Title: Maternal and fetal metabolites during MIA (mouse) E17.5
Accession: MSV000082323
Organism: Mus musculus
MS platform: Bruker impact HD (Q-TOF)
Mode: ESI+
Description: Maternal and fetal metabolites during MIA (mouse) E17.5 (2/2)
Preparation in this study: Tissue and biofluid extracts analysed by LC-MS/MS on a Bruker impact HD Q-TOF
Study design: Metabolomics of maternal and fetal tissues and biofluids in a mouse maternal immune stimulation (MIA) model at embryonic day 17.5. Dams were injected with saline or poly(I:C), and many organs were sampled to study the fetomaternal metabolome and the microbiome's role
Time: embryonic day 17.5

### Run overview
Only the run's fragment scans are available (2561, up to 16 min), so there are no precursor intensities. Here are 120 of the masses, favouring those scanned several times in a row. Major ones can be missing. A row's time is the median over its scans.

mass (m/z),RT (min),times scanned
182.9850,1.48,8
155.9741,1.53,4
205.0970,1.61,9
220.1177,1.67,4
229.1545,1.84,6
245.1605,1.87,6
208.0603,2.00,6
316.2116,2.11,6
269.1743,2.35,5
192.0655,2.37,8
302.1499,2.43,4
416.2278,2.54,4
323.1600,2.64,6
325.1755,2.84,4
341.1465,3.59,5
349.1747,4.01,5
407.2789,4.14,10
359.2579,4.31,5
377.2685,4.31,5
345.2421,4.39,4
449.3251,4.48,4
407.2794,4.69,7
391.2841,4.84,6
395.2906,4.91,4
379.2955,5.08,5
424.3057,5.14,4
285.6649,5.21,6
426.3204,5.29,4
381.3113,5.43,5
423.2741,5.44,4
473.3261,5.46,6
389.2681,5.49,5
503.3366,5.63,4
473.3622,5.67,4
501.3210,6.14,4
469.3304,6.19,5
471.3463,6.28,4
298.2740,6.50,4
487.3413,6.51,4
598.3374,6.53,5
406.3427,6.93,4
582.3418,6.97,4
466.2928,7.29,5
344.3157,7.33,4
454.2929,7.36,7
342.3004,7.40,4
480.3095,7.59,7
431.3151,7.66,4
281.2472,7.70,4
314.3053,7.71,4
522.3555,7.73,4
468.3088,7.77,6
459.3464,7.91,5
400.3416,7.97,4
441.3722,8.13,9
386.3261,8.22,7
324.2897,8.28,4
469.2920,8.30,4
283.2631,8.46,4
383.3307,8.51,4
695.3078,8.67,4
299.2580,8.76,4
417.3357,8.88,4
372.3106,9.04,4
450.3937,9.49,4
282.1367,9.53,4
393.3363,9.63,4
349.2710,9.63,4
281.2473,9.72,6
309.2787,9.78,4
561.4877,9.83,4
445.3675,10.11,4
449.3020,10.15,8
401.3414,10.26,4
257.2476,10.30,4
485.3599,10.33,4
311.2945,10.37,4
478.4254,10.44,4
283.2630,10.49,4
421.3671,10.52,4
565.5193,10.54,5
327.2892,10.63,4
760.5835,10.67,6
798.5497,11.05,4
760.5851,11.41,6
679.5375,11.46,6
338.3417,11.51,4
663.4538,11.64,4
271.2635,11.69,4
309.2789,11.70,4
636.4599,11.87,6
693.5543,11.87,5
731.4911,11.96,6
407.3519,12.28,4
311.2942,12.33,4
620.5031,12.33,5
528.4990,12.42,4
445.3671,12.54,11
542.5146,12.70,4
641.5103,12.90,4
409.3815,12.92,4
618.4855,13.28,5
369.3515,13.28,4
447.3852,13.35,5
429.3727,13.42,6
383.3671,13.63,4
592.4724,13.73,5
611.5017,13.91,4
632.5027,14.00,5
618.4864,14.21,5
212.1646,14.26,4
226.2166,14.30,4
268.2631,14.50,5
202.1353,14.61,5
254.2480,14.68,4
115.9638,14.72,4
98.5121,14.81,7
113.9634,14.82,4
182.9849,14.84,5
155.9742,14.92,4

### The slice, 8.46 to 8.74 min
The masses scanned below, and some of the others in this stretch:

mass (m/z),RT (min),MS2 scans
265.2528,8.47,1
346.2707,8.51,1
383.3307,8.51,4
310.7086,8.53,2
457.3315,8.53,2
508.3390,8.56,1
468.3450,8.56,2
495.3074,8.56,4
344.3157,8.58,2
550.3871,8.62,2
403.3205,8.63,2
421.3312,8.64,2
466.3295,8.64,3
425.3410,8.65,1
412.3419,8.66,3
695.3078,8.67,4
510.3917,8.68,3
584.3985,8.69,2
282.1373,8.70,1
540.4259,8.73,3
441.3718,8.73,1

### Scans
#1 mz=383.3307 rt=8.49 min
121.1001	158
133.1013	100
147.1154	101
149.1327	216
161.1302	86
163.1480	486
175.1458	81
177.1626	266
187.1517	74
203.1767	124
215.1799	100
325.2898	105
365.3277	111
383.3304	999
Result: Ion formula probably C27H43O+. This scan alone may not settle the call.

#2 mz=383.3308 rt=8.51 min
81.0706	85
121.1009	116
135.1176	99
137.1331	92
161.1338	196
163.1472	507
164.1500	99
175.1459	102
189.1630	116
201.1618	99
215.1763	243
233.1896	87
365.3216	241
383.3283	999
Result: Ion formula probably C27H43O+. This scan alone may not settle the call.

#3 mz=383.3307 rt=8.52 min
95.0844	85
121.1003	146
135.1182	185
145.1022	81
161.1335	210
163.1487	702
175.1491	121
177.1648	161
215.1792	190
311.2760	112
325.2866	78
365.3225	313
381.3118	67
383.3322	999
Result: Ion formula probably C27H43O+. This scan alone may not settle the call.

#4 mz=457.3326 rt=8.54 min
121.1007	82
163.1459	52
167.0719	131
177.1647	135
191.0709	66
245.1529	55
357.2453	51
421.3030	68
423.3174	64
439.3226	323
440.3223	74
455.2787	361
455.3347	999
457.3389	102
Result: Composition C29H45O4+; not identified further. This scan alone may not settle the call. Much of the strong signal is not assigned to this ion.

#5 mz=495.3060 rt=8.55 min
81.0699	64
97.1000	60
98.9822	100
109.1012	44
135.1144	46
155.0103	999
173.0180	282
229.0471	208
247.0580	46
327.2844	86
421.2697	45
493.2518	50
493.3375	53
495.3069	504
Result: C24H48O8P+; most likely C24H47O8P as [M+H]+. No structure assigned. This scan alone may not settle the call. Estimated probability 0.86.
Annotated peaks: 495.3069 = C24H48O8P+ precursor; 421.2697 = C21H42O6P+ (loss of C3H6O2); 247.0580 = C6H16O8P+; 229.0471 = C6H14O7P+; 155.0103 = C3H8O5P+; 109.1012 = C8H13+; 81.0699 = C6H9+

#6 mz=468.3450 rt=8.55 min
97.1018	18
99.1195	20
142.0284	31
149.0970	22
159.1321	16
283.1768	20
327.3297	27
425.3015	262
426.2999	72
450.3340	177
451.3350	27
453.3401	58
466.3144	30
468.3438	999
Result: Likely the lipid LPE O-18:0 (C23H50NO6P, [M+H]+). This scan alone may not settle the call. Estimated probability 0.72.
Annotated peaks: 468.3438 = C23H51NO6P+ precursor; 450.3340 = C23H49NO5P+ (loss of H2O); 425.3015 = C21H46O6P+ (loss of C2H5N); 97.1018 = C7H13+

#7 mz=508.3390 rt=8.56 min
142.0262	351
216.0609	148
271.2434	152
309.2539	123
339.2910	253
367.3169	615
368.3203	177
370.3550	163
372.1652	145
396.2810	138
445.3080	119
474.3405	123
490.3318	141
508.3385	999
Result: Ion formula probably C25H51NO7P+.

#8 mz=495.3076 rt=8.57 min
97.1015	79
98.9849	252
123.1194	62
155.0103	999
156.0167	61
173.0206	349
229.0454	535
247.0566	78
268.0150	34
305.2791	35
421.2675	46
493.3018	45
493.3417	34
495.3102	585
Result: C24H48O8P+; most likely C24H47O8P as [M+H]+. No structure assigned. Estimated probability 0.93. Class: Glycerophospholipids. This scan alone may not settle the call.
Annotated peaks: 495.3102 = C24H48O8P+ precursor; 247.0566 = C6H16O8P+; 173.0206 = C3H10O6P+; 155.0103 = C3H8O5P+; 98.9849 = H4O4P+; 97.1015 = C7H13+

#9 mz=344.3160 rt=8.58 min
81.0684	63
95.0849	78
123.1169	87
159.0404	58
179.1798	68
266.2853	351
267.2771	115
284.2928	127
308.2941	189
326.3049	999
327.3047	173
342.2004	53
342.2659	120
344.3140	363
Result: A weak lead: Cer 20:0;O2, C20H41NO3, [M+H]+. This scan alone may not settle the call. Estimated probability 0.54.
Annotated peaks: 344.3140 = C20H42NO3+ precursor; 326.3049 = C20H40NO2+ (loss of H2O); 308.2941 = C20H38NO+ (loss of 2 H2O); 179.1798 = C13H23+; 123.1169 = C9H15+; 95.0849 = C7H11+

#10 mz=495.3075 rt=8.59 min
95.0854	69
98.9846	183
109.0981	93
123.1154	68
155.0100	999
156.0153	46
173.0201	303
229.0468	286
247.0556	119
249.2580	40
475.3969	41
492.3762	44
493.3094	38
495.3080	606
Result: C24H48O8P+; most likely C24H47O8P as [M+H]+. No structure assigned. Estimated probability 0.93.
Annotated peaks: 495.3080 = C24H48O8P+ precursor; 229.0468 = C6H14O7P+; 173.0201 = C3H10O6P+; 155.0100 = C3H8O5P+; 98.9846 = H4O4P+; 95.0854 = C7H11+

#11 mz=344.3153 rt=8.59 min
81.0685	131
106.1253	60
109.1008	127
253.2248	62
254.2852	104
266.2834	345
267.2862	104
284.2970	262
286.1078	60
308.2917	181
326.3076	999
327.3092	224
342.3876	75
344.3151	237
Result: Composition C20H42NO3+; not identified further. This scan alone may not settle the call.

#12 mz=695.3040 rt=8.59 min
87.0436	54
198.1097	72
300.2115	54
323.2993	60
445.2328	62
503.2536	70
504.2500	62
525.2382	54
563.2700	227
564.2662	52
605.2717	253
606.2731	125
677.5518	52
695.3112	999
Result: Low-mass fragments fit 87.0436 C4H7O2+.

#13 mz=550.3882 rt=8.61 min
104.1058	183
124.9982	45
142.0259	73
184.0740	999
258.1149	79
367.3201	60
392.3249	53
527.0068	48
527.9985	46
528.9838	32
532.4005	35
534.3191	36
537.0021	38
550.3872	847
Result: [M+H]+ of LPC 20:1, C28H56NO7P (rule-based lipid annotation). The chain is known only by its carbons and double bonds.
Annotated peaks: 550.3872 = C28H57NO7P+ precursor; 367.3201 = C23H43O3+; 184.0740 = C5H15NO4P+; 142.0259 = C2H9NO4P+

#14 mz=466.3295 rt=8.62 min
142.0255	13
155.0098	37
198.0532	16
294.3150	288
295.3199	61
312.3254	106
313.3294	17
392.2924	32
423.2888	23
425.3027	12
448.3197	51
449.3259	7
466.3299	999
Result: C23H49NO6P+; most likely C23H48NO6P as [M+H]+. No structure assigned. Estimated probability 0.97.
Possible structures for C23H48NO6P [M+H]+ (probability): 0.09 CCCCCCCCC=CCCCCCCCCNCCOP(=O)(O)OCC(O)CO (in silico); 0.91 not listed
Annotated peaks: 466.3299 = C23H49NO6P+ precursor; 448.3197 = C23H47NO5P+ (loss of H2O); 425.3027 = C21H46O6P+ (loss of C2H3N); 392.2924 = C20H43NO4P+ (loss of C3H6O2); 312.3254 = C20H42NO+; 294.3150 = C20H40N+; 198.0532 = C5H13NO5P+; 155.0098 = C3H8O5P+; 142.0255 = C2H9NO4P+

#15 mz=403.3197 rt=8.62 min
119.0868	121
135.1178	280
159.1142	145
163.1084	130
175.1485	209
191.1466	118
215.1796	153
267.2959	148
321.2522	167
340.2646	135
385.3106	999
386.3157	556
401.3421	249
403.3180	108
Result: Composition C26H43O3+; not identified further.

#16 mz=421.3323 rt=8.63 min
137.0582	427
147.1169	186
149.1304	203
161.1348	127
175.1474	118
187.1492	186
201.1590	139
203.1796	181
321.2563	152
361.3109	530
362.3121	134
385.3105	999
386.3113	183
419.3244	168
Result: Ion formula probably C26H45O4+. This scan alone may not settle the call. Estimated probability 0.74.
Annotated peaks: 385.3105 = C26H41O2+ (loss of 2 H2O); 361.3109 = C24H41O2+ (loss of C2H4O2); 321.2563 = C24H33+; 203.1796 = C15H23+; 175.1474 = C13H19+; 147.1169 = C11H15+

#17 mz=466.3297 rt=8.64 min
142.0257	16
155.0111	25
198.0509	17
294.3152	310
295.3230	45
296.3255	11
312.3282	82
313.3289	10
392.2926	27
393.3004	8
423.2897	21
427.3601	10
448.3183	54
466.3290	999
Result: C23H49NO6P+; most likely C23H48NO6P as [M+H]+. No structure assigned. Estimated probability 0.97.
Possible structures for C23H48NO6P [M+H]+ (probability): 0.09 CCCCCCCCC=CCCCCCCCCNCCOP(=O)(O)OCC(O)CO (in silico); 0.91 not listed
Annotated peaks: 466.3290 = C23H49NO6P+ precursor; 448.3183 = C23H47NO5P+ (loss of H2O); 392.2926 = C20H43NO4P+ (loss of C3H6O2); 294.3152 = C20H40N+; 155.0111 = C3H8O5P+; 142.0257 = C2H9NO4P+

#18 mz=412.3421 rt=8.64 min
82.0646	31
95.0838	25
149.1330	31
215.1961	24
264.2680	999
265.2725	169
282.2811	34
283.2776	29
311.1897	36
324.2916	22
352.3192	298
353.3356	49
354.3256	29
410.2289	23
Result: Composition C24H46NO4+; not identified further. Estimated probability 0.90.
Annotated peaks: 264.2680 = C18H34N+

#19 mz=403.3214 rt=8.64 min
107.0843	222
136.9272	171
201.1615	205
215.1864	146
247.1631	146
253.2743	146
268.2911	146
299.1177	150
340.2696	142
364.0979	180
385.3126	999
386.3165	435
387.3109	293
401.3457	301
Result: Ion formula probably C26H43O3+. This scan alone may not settle the call. Much of the strong signal is not assigned to this ion.

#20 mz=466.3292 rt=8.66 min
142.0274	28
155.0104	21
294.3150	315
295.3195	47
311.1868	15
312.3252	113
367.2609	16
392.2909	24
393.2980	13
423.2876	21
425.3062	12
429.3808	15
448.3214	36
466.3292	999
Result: C23H49NO6P+; most likely C23H48NO6P as [M+H]+. No structure assigned. Estimated probability 0.92. Class: Glycerophospholipids.
Possible structures for C23H48NO6P [M+H]+ (probability): 0.09 CCCCCCCCC=CCCCCCCCCNCCOP(=O)(O)OCC(O)CO (in silico); 0.91 not listed
Annotated peaks: 466.3292 = C23H49NO6P+ precursor; 423.2876 = C21H44O6P+ (loss of C2H5N); 392.2909 = C20H43NO4P+ (loss of C3H6O2); 367.2609 = C18H40O5P+ (loss of C5H9NO); 312.3252 = C20H42NO+; 294.3150 = C20H40N+; 155.0104 = C3H8O5P+

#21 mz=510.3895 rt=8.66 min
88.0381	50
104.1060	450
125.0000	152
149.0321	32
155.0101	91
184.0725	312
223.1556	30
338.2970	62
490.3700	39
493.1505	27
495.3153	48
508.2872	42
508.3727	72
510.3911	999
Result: C26H57NO6P+; most likely C26H56NO6P as [M+H]+. No structure assigned. Estimated probability 0.90. Class: Glycerophospholipids. This scan alone may not settle the call.
Annotated peaks: 510.3911 = C26H57NO6P+ precursor; 184.0725 = C5H15NO4P+; 155.0101 = C3H8O5P+; 125.0000 = C2H6O4P+; 104.1060 = C5H14NO+

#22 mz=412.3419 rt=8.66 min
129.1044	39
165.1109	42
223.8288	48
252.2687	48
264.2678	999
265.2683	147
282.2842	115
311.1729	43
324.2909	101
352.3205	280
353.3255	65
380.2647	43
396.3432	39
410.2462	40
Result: Composition C24H46NO4+; not identified further. Estimated probability 0.98.
Annotated peaks: 352.3205 = C22H42NO2+ (loss of C2H4O2); 264.2678 = C18H34N+; 252.2687 = C17H34N+

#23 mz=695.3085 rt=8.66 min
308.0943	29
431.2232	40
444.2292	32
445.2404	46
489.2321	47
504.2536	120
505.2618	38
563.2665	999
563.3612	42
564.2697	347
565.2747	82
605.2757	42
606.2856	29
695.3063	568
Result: [M+H]+ of C39H42N4O8; a weak lead is C=Cc1c(C)c2cc3[nH]c(cc4nc(cc5nc(cc1[nH]2)C(C)=C5CCC(=O)OC1OC(CO)C(O)C1O)C(CCC(=O)O)=C4C)c(C)c3C=C or something close to it. Estimated probability 0.50.
Possible structures for C39H42N4O8 [M+H]+ (probability): 0.41 C=Cc1c(C)c2cc3[nH]c(cc4nc(cc5nc(cc1[nH]2)C(C)=C5CCC(=O)OC1OC(CO)C(O)C1O)C(CCC(=O)O)=C4C)c(C)c3C=C; 0.03 C=CC1=C(C)C2=CC3=NC(=CC4=NC(=CC5=NC(=CC1=N2)C(C)=C5CC)C(C)=C4CCC(=O)O)C(CCC(=O)OC1OCC(O)C(O)C1O)=C3C (in silico); 0.56 not listed
Annotated peaks: 695.3063 = C39H43N4O8+ precursor; 605.2757 = C36H37N4O5+ (loss of C3H6O3); 504.2536 = C34H34NO3+; 431.2232 = C29H27N4+

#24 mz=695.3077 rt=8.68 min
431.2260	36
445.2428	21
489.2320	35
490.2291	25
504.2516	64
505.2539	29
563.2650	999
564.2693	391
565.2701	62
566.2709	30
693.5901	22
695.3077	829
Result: [M+H]+ of C39H42N4O8; a weak lead is C=Cc1c(C)c2cc3[nH]c(cc4nc(cc5nc(cc1[nH]2)C(C)=C5CCC(=O)OC1OC(CO)C(O)C1O)C(CCC(=O)O)=C4C)c(C)c3C=C or something close to it. Estimated probability 0.51.
Possible structures for C39H42N4O8 [M+H]+ (probability): 0.41 C=Cc1c(C)c2cc3[nH]c(cc4nc(cc5nc(cc1[nH]2)C(C)=C5CCC(=O)OC1OC(CO)C(O)C1O)C(CCC(=O)O)=C4C)c(C)c3C=C; 0.03 C=CC1=C(C)C2=CC3=NC(=CC4=NC(=CC5=NC(=CC1=N2)C(C)=C5CC)C(C)=C4CCC(=O)O)C(CCC(=O)OC1OCC(O)C(O)C1O)=C3C (in silico); 0.56 not listed
Annotated peaks: 695.3077 = C39H43N4O8+ precursor; 563.2650 = C34H35N4O4+

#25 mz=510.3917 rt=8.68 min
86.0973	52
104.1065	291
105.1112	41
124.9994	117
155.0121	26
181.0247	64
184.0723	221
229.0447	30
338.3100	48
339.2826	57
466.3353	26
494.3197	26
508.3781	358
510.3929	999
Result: Composition C26H57NO6P+; not identified further. Estimated probability 1.00. Class: Glycerophospholipids.
Annotated peaks: 510.3929 = C26H57NO6P+ precursor; 184.0723 = C5H15NO4P+; 124.9994 = C2H6O4P+; 104.1065 = C5H14NO+; 86.0973 = C5H12N+

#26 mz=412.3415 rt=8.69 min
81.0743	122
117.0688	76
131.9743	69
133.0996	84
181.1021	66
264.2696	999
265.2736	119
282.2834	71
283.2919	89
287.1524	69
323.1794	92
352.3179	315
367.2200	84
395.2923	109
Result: Ion formula probably C24H46NO4+.

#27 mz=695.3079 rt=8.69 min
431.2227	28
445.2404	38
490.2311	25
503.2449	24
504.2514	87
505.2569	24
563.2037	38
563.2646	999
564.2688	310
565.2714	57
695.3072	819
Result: [M+H]+ of C39H42N4O8; a weak lead is C=Cc1c(C)c2cc3[nH]c(cc4nc(cc5nc(cc1[nH]2)C(C)=C5CCC(=O)OC1OC(CO)C(O)C1O)C(CCC(=O)O)=C4C)c(C)c3C=C or something close to it. Estimated probability 0.51.
Possible structures for C39H42N4O8 [M+H]+ (probability): 0.41 C=Cc1c(C)c2cc3[nH]c(cc4nc(cc5nc(cc1[nH]2)C(C)=C5CCC(=O)OC1OC(CO)C(O)C1O)C(CCC(=O)O)=C4C)c(C)c3C=C; 0.03 C=CC1=C(C)C2=CC3=NC(=CC4=NC(=CC5=NC(=CC1=N2)C(C)=C5CC)C(C)=C4CCC(=O)O)C(CCC(=O)OC1OCC(O)C(O)C1O)=C3C (in silico); 0.56 not listed
Annotated peaks: 695.3072 = C39H43N4O8+ precursor; 563.2646 = C34H35N4O4+

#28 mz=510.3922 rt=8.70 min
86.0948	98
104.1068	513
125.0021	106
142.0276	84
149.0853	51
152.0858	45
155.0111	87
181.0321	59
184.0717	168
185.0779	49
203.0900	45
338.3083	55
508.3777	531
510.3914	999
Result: Composition C26H57NO6P+; not identified further.

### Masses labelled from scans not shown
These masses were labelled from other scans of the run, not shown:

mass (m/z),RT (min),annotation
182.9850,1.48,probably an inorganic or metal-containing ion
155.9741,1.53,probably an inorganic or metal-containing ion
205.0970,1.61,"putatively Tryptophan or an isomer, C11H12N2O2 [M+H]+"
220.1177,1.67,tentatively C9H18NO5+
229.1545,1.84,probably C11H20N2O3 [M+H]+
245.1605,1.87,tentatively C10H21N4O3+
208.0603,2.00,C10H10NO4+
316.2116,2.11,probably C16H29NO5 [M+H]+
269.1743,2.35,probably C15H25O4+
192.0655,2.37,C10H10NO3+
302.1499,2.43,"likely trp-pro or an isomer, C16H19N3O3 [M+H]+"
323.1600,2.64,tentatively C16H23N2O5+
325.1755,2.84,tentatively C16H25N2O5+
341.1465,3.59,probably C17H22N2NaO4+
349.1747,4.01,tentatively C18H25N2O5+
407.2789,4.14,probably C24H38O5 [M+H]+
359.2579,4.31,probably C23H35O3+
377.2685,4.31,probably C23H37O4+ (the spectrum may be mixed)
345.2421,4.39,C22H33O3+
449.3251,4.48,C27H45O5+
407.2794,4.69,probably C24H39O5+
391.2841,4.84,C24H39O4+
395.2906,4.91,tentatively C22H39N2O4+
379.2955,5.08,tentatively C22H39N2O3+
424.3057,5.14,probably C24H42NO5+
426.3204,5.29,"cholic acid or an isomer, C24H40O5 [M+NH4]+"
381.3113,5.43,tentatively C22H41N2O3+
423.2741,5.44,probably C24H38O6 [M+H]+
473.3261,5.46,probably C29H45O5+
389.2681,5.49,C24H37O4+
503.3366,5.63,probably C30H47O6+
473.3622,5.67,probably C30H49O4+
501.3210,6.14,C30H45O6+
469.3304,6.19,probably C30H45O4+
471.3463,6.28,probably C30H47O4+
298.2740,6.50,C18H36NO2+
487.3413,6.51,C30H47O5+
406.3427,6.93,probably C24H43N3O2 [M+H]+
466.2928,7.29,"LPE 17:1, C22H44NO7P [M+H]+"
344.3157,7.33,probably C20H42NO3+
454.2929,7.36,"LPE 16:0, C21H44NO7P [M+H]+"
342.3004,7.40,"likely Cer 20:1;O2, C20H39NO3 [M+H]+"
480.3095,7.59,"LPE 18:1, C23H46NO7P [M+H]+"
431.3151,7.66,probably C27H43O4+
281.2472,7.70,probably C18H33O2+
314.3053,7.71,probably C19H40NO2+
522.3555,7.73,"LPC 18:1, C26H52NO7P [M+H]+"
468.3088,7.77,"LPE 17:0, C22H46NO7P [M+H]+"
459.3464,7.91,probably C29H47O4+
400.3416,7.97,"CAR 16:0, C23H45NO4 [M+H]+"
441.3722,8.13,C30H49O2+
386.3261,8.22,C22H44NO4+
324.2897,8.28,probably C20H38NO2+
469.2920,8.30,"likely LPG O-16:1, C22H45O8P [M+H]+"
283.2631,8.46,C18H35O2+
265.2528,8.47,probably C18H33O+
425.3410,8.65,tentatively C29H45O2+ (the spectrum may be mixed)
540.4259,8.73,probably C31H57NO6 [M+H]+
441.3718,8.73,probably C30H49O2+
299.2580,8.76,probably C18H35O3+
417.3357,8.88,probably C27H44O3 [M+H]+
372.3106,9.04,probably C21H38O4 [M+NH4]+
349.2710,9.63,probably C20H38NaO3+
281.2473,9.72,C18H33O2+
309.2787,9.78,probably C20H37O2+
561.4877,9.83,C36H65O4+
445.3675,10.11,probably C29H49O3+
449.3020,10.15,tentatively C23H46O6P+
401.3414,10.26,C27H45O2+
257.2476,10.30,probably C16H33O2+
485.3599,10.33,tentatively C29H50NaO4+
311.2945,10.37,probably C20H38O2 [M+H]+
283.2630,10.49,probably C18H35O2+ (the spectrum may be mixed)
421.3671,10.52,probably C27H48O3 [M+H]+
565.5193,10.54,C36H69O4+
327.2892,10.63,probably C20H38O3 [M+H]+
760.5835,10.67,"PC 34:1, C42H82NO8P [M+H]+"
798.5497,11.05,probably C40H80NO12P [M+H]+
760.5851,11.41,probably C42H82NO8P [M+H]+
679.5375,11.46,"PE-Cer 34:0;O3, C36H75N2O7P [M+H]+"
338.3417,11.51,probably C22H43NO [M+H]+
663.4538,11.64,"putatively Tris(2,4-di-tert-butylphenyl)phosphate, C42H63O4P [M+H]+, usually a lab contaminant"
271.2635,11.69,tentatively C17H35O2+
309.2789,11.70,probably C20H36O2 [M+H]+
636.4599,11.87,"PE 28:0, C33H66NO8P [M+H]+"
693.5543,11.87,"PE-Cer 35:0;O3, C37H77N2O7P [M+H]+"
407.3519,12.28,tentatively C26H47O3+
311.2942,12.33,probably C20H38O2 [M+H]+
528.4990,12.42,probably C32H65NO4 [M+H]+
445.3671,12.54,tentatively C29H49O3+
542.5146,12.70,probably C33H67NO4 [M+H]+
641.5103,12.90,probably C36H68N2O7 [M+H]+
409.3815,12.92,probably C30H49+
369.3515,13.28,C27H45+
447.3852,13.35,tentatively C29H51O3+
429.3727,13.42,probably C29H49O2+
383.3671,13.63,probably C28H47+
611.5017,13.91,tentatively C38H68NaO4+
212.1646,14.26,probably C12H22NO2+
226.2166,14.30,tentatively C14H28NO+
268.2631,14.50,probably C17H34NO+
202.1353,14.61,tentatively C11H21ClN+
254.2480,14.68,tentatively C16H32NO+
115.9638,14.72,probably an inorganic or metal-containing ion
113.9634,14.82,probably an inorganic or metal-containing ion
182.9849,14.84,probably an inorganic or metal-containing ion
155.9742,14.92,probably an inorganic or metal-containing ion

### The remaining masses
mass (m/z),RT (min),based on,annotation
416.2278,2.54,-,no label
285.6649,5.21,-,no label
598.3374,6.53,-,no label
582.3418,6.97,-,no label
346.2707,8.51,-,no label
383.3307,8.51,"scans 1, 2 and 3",tentatively C27H43O+
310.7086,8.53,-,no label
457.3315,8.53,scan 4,probably C29H45O4+ (the spectrum may be mixed)
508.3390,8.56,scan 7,tentatively C25H51NO7P+
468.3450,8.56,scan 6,"likely LPE O-18:0, C23H50NO6P [M+H]+"
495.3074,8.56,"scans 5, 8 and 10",probably C24H47O8P [M+H]+
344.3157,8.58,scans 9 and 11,"tentatively Cer 20:0;O2, C20H41NO3 [M+H]+"
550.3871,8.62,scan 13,"LPC 20:1, C28H56NO7P [M+H]+"
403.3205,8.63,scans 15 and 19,probably C26H43O3+
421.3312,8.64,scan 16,tentatively C26H45O4+
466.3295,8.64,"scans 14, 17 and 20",probably C23H48NO6P [M+H]+
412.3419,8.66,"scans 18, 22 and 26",C24H46NO4+
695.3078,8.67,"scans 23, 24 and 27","tentatively C=Cc1c(C)c2cc3[nH]c(cc4nc(cc5nc(cc1[nH]2)C(C)=C5CCC(=O)OC1OC(CO)C(O)C1O)C(CCC(=O)O)=C4C)c(C)c3C=C or an isomer, C39H42N4O8 [M+H]+"
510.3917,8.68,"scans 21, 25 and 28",probably C26H56NO6P [M+H]+
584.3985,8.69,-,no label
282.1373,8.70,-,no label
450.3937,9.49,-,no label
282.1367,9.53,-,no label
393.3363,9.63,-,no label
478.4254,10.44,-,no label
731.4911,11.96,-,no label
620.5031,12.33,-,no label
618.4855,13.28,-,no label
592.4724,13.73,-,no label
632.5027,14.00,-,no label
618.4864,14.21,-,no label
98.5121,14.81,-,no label